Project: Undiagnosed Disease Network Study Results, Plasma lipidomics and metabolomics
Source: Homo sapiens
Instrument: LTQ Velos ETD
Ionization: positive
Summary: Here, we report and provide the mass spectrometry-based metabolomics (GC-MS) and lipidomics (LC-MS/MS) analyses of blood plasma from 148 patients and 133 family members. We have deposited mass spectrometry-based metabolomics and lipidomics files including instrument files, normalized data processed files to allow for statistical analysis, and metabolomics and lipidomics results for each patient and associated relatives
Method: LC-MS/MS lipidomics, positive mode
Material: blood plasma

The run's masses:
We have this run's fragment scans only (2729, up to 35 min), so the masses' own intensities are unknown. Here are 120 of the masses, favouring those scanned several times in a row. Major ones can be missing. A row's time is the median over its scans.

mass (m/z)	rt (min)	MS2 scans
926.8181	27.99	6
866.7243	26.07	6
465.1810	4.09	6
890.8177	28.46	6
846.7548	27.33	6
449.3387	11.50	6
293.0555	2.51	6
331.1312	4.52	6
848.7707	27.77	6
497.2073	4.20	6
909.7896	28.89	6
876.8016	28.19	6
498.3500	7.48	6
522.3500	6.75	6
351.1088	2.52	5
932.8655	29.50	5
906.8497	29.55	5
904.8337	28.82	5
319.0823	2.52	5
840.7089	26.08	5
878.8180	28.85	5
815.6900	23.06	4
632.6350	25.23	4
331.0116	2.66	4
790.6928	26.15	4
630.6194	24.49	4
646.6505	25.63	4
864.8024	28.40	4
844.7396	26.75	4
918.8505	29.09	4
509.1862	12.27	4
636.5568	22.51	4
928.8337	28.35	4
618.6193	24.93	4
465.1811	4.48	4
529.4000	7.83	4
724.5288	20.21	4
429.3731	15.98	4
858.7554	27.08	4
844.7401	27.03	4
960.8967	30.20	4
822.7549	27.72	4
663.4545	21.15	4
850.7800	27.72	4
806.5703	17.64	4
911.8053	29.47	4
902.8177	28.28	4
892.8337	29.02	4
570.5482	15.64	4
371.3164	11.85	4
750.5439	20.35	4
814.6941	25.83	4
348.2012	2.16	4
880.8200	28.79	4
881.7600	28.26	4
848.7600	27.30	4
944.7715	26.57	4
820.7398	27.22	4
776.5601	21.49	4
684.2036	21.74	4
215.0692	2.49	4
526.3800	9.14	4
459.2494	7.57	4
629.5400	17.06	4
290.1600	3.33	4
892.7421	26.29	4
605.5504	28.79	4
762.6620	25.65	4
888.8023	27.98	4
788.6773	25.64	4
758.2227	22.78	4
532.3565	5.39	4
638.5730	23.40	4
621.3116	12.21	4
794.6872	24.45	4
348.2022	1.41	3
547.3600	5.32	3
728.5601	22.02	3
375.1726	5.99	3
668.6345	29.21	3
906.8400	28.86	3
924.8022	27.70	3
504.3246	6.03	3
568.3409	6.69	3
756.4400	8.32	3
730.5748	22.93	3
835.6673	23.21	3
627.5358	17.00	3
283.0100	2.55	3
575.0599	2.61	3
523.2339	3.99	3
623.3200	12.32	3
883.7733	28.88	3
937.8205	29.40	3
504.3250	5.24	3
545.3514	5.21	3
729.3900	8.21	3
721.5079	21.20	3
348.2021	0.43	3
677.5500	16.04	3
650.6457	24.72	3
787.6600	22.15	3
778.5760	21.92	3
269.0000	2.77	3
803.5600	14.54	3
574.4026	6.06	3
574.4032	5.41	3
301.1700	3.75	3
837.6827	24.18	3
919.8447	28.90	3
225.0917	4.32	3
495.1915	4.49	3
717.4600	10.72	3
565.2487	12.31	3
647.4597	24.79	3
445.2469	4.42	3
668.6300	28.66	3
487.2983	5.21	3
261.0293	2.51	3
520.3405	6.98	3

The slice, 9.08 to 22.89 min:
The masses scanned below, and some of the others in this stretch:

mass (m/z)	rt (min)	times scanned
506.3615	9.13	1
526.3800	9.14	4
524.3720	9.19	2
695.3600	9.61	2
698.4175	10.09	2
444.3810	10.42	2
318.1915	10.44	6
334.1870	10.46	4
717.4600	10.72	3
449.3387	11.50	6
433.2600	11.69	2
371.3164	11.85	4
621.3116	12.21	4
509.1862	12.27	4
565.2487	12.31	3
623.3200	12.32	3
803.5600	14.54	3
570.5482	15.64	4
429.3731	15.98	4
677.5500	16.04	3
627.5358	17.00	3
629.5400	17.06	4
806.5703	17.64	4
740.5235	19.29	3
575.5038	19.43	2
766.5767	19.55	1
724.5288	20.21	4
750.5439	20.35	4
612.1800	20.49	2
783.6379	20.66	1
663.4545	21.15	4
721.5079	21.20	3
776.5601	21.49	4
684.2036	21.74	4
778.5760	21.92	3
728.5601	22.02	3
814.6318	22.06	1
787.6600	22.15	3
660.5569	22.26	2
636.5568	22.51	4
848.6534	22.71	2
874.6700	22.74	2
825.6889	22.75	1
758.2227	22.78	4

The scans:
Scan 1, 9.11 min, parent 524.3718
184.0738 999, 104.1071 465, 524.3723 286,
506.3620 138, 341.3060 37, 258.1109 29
[M+H]+ of LPC 18:0, C26H54NO7P (rule-based lipid annotation).
Peak formulas, by exact mass: 104.1071: C5H14NO+; 184.0738: C5H15NO4P+; 506.3620: C26H53NO6P+; 524.3723: precursor

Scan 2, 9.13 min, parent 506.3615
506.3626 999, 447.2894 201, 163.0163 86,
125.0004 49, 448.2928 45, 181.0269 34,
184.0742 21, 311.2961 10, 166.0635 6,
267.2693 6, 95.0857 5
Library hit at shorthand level: LPC O-18:2 | C26H52NO6P | [M+H]+. Belongs to ether lysophosphatidylcholine.
Peak formulas, by exact mass: 125.0004: C2H6O4P+; 163.0163: C5H8O4P+; 181.0269: C5H10O5P+; 184.0742: C5H15NO4P+; 447.2894: C23H44O6P+; 506.3626: precursor

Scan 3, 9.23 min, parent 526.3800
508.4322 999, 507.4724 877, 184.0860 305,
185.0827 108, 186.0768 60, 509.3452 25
Ion formula probably C26H55NO7P+. The selected precursor is its M+2 isotope peak.

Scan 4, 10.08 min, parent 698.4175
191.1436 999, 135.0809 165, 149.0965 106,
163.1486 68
Low-mass fragments fit 163.1486 C12H19+, 149.0965 C10H13O+, 135.0809 C9H11O+. Ranked ion formulas (unconfirmed): C40H61NO7P+, score 0.09.

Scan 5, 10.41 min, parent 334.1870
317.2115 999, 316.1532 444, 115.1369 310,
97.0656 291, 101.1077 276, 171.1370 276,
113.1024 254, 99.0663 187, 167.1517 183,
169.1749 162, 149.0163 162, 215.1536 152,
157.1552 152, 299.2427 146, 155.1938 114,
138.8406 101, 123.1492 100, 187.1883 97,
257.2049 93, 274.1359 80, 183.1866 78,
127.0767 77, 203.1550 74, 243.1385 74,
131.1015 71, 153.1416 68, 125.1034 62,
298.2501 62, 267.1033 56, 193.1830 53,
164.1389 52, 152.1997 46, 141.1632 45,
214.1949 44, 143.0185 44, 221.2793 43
Low-mass fragments fit 164.1389 C6H18N3O2+, 101.1077 C5H13N2+, 99.0663 C3H7N4+, 97.0656 C6H9O+.

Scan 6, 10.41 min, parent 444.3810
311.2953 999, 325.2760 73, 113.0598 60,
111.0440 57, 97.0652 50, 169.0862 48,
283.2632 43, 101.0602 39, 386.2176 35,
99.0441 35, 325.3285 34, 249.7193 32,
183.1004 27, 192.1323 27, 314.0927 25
Reads as siloxane background ion. A better scan would help confirm this.

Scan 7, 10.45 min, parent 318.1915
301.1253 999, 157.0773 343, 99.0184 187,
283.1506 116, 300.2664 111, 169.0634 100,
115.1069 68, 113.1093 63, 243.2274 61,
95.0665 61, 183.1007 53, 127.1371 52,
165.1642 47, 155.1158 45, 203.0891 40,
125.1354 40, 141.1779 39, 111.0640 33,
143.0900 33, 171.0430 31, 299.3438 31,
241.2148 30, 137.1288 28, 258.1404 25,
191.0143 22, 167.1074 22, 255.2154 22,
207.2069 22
Ion formula C15H28NO6+; adduct and structure open. A better scan would help confirm this. Much of the strong signal is not assigned to this ion.

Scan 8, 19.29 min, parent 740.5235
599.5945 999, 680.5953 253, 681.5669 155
Ion formula C41H75NO8P+; adduct and structure open. A better scan would help confirm this. Much of the strong signal is not assigned to this ion.

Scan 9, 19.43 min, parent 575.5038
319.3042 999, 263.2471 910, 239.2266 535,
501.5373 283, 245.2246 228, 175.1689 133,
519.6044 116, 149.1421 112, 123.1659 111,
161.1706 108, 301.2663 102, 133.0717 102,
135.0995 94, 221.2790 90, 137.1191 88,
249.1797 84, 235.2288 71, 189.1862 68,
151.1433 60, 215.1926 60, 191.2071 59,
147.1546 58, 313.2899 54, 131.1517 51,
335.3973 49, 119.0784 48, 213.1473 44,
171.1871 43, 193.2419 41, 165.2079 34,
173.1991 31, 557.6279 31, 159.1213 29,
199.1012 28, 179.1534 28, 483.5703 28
Ion formula probably C37H67O4+.

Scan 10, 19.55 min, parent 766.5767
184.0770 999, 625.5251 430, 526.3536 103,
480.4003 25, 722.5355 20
Ion formula C44H81NO7P+; adduct and structure open. Likely class: Glycerophospholipids.
Peak formulas, by exact mass: 184.0770: C12H10NO+

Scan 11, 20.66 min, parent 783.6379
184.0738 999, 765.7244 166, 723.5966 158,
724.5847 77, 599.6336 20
Level 3: SM 40:3;O2 | C45H87N2O6P | [M+H]+.
Peak formulas, by exact mass: 184.0738: C5H15NO4P+; 723.5966: C43H82NO5P+•

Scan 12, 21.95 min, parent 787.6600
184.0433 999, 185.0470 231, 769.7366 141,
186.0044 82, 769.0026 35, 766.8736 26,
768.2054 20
Tentatively the lipid SM 40:2;O2 (C45H89N2O6P, [M+H]+). The selected precursor is its M+2 isotope peak.

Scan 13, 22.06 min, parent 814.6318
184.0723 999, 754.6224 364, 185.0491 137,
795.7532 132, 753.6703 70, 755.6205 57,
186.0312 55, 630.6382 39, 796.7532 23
Fragments are those of a phosphatidylcholine. Mass fits PC 38:2, C46H88NO8P, as [M+H]+.
Peak formulas, by exact mass: 186.0312: C7H9NO3P+

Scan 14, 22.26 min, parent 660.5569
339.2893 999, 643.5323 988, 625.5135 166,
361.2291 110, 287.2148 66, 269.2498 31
Ion C41H74NO5+, likely [M+NH4]+ of C41H70O5; structure open. Likely class: Glycerolipids.
Peak formulas, by exact mass: 339.2893: C21H39O3+; 643.5323: C41H71O5+

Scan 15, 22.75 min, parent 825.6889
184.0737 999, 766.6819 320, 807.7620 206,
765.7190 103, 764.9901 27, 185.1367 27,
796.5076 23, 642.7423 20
Formula only (level 4): ion C48H94N2O6P+; adduct uncertain.
Peak formulas, by exact mass: 184.0737: C5H15NO4P+

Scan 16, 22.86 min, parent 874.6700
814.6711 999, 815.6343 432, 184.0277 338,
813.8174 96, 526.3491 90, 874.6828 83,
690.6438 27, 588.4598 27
Ion formula probably C52H93NO7P+. A better scan would help confirm this.

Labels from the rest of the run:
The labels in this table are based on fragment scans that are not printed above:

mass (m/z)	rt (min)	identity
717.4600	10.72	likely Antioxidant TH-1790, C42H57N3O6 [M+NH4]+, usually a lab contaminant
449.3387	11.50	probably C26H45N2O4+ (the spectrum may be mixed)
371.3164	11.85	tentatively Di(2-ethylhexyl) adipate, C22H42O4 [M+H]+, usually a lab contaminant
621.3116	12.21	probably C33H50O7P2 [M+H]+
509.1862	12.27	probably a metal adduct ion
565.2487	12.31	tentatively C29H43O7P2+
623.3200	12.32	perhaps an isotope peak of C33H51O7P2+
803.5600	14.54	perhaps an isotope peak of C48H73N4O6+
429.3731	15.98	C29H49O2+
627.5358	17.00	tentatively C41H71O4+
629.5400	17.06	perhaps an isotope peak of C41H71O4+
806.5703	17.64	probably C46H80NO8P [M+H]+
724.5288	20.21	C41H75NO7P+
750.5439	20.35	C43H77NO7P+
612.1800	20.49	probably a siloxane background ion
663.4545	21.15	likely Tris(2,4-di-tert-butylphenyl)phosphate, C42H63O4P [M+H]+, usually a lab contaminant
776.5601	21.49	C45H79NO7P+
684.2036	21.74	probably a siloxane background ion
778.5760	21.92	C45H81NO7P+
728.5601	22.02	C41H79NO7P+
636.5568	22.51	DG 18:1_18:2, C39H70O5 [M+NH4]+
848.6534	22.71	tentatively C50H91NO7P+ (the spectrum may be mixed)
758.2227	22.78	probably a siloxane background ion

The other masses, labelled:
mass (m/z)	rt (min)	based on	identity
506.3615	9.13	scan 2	putatively LPC O-18:2, C26H52NO6P [M+H]+
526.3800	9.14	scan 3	perhaps an isotope peak of C26H55NO7P+
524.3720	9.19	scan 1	LPC 18:0, C26H54NO7P [M+H]+
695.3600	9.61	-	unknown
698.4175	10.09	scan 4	unknown
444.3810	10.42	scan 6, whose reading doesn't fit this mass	unknown
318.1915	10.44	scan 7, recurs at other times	probably C15H28NO6+ (the spectrum may be mixed) (perhaps background, or a peak's tail)
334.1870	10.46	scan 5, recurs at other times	unknown (perhaps background, or a peak's tail)
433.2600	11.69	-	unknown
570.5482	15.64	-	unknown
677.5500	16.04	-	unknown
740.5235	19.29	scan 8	probably C41H75NO8P+ (the spectrum may be mixed)
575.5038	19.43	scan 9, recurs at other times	tentatively C37H67O4+ (perhaps background, or a peak's tail)
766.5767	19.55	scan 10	C44H81NO7P+
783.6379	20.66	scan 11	SM 40:3;O2, C45H87N2O6P [M+H]+
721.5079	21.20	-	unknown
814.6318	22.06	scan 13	PC 38:2, C46H88NO8P [M+H]+
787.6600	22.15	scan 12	perhaps an isotope peak of C45H90N2O6P+
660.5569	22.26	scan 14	probably C41H70O5 [M+NH4]+
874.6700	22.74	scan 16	tentatively C52H93NO7P+
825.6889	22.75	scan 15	C48H94N2O6P+